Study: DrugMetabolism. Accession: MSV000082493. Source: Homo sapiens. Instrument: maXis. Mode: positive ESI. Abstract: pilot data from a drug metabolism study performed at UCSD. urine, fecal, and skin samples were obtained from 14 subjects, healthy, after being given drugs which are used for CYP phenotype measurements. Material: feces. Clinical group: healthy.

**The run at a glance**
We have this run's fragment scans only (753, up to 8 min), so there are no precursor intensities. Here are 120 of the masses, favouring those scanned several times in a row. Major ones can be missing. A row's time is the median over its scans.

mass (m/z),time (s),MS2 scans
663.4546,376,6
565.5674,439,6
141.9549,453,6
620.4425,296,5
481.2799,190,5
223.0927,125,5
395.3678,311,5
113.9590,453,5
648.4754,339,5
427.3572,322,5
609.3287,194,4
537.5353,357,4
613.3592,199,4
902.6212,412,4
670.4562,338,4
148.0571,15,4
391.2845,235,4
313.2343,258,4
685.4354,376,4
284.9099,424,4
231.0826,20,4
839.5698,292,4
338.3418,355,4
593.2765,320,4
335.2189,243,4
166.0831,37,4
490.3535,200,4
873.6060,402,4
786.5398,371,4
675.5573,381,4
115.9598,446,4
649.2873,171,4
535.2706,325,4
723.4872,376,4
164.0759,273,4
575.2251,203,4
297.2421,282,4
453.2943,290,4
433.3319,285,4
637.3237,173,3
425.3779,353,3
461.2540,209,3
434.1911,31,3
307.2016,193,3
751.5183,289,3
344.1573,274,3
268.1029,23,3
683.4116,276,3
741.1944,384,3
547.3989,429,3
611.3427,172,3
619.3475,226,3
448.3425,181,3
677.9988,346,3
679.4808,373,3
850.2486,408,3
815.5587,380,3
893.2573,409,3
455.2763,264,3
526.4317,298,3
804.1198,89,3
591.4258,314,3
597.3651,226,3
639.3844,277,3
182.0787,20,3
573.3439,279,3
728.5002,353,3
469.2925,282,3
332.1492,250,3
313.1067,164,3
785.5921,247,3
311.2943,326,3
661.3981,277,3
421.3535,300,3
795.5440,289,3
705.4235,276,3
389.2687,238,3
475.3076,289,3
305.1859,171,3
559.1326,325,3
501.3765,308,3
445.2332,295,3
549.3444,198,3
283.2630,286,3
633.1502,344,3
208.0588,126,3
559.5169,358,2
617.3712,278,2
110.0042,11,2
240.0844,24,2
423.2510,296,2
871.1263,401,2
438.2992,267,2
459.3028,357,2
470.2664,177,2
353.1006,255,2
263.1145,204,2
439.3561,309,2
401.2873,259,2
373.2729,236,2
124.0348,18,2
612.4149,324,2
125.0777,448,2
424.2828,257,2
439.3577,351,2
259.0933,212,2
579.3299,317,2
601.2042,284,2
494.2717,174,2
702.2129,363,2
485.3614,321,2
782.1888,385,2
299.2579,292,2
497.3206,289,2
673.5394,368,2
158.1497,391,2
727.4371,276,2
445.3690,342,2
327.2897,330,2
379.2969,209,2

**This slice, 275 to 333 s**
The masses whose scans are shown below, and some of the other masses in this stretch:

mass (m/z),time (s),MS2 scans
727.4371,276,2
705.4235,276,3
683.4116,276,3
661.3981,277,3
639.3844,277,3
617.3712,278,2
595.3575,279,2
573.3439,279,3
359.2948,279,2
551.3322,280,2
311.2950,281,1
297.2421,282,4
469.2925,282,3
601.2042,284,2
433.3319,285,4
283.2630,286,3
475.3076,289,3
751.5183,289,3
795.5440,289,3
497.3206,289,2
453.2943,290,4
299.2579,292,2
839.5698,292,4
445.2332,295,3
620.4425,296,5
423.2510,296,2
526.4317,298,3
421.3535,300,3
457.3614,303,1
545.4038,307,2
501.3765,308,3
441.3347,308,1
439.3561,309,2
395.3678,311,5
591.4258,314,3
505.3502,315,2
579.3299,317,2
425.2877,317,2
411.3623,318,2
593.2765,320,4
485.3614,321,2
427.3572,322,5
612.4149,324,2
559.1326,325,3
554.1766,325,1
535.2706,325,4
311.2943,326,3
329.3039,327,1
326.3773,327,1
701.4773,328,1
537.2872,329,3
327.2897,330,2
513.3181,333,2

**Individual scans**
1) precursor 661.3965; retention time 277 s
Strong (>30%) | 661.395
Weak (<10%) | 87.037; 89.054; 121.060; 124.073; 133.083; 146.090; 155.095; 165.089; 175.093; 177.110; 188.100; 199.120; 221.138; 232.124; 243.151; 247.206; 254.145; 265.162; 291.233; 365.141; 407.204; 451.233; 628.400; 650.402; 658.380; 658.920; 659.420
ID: Ion formula probably C30H61O15+.

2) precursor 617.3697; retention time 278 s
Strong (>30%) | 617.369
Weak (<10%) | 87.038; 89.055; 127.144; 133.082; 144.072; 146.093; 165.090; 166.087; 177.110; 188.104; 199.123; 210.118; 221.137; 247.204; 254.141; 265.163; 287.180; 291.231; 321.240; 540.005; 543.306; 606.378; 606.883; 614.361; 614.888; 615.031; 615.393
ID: Ion formula probably C28H57O14+. This scan alone may not settle the call.

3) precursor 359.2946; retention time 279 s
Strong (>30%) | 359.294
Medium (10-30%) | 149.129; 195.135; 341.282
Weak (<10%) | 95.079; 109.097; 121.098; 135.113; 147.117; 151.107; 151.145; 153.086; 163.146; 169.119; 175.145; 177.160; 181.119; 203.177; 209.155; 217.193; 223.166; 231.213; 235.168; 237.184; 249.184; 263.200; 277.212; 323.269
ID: The ion is C24H39O2+.

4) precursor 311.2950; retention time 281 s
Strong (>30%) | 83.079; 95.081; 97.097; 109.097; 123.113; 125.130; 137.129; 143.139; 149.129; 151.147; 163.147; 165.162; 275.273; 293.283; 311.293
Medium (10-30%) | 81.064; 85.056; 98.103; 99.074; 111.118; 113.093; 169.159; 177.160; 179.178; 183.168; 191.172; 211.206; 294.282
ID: Ion formula probably C20H39O2+. Much of the strong signal is not assigned to this ion.

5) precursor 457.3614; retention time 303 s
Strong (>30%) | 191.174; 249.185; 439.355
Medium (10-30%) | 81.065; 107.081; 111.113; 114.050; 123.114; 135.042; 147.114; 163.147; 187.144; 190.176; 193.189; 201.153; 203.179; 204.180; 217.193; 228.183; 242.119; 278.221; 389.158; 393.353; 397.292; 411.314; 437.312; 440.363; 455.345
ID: Tentative formulas, best first: C25H49N2O5+ 0.12.

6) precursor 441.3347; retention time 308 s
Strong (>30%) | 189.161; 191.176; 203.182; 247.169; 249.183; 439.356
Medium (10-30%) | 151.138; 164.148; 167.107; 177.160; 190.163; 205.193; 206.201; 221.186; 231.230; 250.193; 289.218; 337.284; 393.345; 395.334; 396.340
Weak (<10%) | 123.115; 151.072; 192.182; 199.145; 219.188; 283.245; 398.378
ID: Ion formula probably C29H45O3+. Much of the strong signal is not assigned to this ion.

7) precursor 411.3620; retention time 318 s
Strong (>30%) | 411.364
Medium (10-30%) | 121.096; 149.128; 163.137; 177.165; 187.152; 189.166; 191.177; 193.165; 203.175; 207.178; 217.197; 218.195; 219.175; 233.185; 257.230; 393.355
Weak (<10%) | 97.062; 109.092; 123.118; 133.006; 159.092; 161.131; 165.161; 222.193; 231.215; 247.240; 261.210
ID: Ion formula probably C29H47O+.

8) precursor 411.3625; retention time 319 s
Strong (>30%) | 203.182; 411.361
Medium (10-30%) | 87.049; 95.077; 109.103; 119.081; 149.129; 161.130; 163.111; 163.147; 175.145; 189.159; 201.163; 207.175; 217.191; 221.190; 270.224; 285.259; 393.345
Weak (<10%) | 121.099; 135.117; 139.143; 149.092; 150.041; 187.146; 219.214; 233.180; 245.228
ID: Ion formula probably C29H47O+. This scan alone may not settle the call. Much of the strong signal is not assigned to this ion.

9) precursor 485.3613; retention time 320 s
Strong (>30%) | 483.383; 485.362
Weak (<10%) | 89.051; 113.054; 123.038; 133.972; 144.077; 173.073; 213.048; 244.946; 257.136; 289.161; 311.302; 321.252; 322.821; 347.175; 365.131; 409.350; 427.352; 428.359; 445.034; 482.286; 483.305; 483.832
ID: Ion formula probably C29H50NaO4+. This ion alone may not settle the call.

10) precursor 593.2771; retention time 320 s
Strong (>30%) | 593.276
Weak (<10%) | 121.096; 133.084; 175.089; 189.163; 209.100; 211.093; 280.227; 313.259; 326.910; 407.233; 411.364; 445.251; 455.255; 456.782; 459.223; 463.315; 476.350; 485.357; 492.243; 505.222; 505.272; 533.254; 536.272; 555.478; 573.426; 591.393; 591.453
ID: Mass differences fit C2H4O2 to 533.254.

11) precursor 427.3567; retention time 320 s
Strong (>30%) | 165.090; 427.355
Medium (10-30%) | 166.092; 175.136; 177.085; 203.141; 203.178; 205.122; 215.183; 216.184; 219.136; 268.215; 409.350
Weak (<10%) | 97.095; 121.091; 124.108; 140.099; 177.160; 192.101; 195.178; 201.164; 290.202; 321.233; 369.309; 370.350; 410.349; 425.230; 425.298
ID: Ion formula probably C29H47O2+.

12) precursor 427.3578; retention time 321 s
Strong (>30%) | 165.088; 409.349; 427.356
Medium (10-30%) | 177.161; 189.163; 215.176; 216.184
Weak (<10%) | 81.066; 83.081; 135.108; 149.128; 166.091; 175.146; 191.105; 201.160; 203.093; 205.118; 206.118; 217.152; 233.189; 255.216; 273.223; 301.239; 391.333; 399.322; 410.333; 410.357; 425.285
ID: Ion formula probably C29H47O2+.

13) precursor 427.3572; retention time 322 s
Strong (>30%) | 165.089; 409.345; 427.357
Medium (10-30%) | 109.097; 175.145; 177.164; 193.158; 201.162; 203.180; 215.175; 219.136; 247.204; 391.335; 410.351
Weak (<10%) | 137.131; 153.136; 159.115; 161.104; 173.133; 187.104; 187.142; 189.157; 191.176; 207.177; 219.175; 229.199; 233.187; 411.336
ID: Ion formula probably C29H47O2+.
Annotated peaks:
  137.131: C10H17+
  159.115: C12H15+
  165.089: C10H13O2+
  173.133: C13H17+
  177.164: C13H21+
  193.158: C13H21O+
  201.162: C15H21+
  203.180: C15H23+
  219.136: C14H19O2+
  219.175: C15H23O+
  233.187: C16H25O+
  247.204: C17H27O+
  391.335: C29H43+
  409.345: C29H45O+
  427.357: precursor
Candidates for C29H46O2 [M+H]+, with the chance of each:
  CC1C(O)CCC2(C)C1CCC1(C)C2CC=C2C3CC(C)(C)CCC3(C=O)CCC21C, p=0.10
  CC1CCC2(C)C(=O)C=C3C(CCC4C3(C)CCC3C(C)(C)C(O)CCC43C)C2C1C, p=0.04
  something else, p=0.86

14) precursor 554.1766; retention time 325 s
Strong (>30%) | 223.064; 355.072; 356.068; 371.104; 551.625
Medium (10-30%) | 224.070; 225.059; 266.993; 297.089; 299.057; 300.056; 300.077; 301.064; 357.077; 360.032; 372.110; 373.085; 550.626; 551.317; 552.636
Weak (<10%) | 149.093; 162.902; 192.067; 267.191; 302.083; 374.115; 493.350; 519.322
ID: Reads as siloxane background ion. This scan alone may not settle the call.

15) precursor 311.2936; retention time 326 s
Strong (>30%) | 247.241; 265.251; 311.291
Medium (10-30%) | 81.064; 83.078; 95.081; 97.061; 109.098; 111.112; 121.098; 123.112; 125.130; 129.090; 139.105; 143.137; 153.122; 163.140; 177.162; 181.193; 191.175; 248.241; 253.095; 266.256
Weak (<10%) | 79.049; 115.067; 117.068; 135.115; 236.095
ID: A weak lead: FA 18:1 ethyl ester, C20H38O2, [M+H]+.

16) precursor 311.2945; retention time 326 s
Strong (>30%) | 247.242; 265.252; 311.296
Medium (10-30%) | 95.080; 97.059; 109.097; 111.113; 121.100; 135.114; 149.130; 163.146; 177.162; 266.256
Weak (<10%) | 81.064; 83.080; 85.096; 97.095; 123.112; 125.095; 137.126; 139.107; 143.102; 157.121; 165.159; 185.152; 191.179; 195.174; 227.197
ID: A weak lead: FA 18:1 ethyl ester, C20H38O2, [M+H]+.
Annotated peaks:
  121.100: C9H13+
  125.095: C8H13O+
  149.130: C11H17+
  157.121: C9H17O2+
  163.146: C12H19+
  185.152: C11H21O2+
  195.174: C13H23O+
  227.197: C14H27O2+
  247.242: C18H31+
  265.252: C18H33O+
  311.296: precursor

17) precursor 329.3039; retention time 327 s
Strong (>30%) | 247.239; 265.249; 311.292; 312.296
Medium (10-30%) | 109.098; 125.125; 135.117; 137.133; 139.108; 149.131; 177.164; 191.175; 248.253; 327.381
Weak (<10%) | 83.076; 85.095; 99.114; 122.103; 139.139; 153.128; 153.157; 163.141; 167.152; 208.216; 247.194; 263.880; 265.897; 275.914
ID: Ion formula probably C20H41O3+.
Annotated peaks:
  135.117: C10H15+
  137.133: C10H17+
  149.131: C11H17+
  153.128: C10H17O+
  177.164: C13H21+
  247.239: C18H31+
  265.249: C18H33O+
  311.292: C20H39O2+
Candidates for C20H40O3 [M+H]+, with the chance of each:
  Glycol stearate, CCCCCCCCCCCCCCCCCC(=O)OCCO, p=0.27
  omega-hydroxy-3,7,11,15-tetramethyl-hexadecanoate, CC(CO)CCCC(C)CCCC(C)CCCC(C)CC(=O)O, p=0.13
  ethyl 3-hydroxyoctadecanoate, CCCCCCCCCCCCCCCC(O)CC(=O)OCC, p=0.04
  methyl 11-methoxyoctadecanoate, CCCCCCCC(CCCCCCCCCC(=O)OC)OC, p=0.04
  something else, p=0.52

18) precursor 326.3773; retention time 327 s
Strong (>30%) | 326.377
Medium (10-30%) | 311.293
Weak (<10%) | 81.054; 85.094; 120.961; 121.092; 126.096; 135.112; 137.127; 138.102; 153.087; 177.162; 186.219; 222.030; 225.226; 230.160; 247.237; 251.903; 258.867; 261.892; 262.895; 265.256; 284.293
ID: The ion is C22H48N+. This scan alone may not settle the call.

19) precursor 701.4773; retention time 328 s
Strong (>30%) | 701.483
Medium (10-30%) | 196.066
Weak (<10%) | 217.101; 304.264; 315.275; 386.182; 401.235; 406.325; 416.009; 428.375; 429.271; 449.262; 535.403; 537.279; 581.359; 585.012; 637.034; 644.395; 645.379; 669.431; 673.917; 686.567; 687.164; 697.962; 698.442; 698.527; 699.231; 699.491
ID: Ion formula probably C36H70NaO11+. This scan alone may not settle the call.

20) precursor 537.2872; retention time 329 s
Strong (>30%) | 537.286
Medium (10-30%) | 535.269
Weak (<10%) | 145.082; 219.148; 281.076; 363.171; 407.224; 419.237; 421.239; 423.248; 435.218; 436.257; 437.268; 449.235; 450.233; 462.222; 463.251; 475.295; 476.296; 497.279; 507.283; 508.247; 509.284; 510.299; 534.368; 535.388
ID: Ion formula probably C33H37N4O3+.

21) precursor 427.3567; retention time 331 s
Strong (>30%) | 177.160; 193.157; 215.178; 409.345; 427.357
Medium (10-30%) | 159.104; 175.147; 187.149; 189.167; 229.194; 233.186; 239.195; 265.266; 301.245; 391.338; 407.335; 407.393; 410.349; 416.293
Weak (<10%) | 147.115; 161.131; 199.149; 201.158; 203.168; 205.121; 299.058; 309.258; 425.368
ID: The ion is C29H47O2+.

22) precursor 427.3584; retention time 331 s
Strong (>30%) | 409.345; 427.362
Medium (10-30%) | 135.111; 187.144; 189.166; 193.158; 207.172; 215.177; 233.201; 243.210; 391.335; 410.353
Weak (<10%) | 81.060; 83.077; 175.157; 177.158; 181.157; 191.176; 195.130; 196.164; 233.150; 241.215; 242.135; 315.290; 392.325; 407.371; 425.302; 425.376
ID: Mass differences fit H2O to 409.345, 2 H2O to 391.335.

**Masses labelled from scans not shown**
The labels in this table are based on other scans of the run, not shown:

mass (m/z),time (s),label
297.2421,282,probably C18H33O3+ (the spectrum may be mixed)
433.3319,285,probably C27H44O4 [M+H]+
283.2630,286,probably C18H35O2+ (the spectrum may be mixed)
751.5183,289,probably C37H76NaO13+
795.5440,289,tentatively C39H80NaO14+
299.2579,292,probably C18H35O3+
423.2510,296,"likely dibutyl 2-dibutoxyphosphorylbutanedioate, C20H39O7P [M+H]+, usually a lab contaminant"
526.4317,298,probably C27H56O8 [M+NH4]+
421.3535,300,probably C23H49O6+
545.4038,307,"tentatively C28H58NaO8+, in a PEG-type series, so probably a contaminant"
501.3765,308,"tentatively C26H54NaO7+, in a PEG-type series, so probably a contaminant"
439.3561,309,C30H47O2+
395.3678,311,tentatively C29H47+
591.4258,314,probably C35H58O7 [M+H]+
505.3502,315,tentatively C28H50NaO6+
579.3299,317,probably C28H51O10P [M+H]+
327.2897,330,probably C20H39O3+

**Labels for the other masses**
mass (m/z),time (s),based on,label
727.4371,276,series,"likely a PEG-type polymer or detergent, one of a series 44.026 Da apart in neutral mass"
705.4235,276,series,"likely a PEG-type polymer or detergent, one of a series 44.026 Da apart in neutral mass"
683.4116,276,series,"likely a PEG-type polymer or detergent, one of a series 44.026 Da apart in neutral mass"
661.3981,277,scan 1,"tentatively C30H61O15+, in a PEG-type series, so probably a contaminant"
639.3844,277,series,"likely a PEG-type polymer or detergent, one of a series 44.026 Da apart in neutral mass"
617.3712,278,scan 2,"tentatively C28H57O14+, in a PEG-type series, so probably a contaminant"
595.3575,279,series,"likely a PEG-type polymer or detergent, one of a series 44.026 Da apart in neutral mass"
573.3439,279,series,"likely a PEG-type polymer or detergent, one of a series 44.026 Da apart in neutral mass"
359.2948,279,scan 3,probably C24H39O2+
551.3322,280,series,"likely a PEG-type polymer or detergent, one of a series 44.026 Da apart in neutral mass"
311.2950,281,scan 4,tentatively C20H39O2+ (the spectrum may be mixed)
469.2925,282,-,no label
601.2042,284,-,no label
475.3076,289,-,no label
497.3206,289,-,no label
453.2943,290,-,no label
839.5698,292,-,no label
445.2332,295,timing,"probably [M+Na]+ of the molecule that gives 423.2510 (likely dibutyl 2-dibutoxyphosphorylbutanedioate), usually a lab contaminant"
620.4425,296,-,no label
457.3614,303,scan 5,no label
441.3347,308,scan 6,tentatively C29H45O3+ (the spectrum may be mixed)
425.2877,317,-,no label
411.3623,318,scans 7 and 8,tentatively C29H47O+
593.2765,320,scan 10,no label
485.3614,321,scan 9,tentatively C29H50NaO4+
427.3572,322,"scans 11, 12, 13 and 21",tentatively C29H47O2+
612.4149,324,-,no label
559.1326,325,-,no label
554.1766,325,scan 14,probably a siloxane background ion
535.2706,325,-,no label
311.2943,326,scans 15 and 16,"tentatively FA 18:1 ethyl ester, C20H38O2 [M+H]+"
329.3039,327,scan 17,tentatively C20H41O3+
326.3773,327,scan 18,probably C22H48N+
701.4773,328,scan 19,tentatively C36H70NaO11+
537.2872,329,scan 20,tentatively C33H37N4O3+
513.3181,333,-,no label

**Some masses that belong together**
- At 296 s, 2 masses probably come from one molecule, likely dibutyl 2-dibutoxyphosphorylbutanedioate (C20H39O7P), usually a lab contaminant: 423.2510 [M+H]+ and 445.2332 [M+Na]+.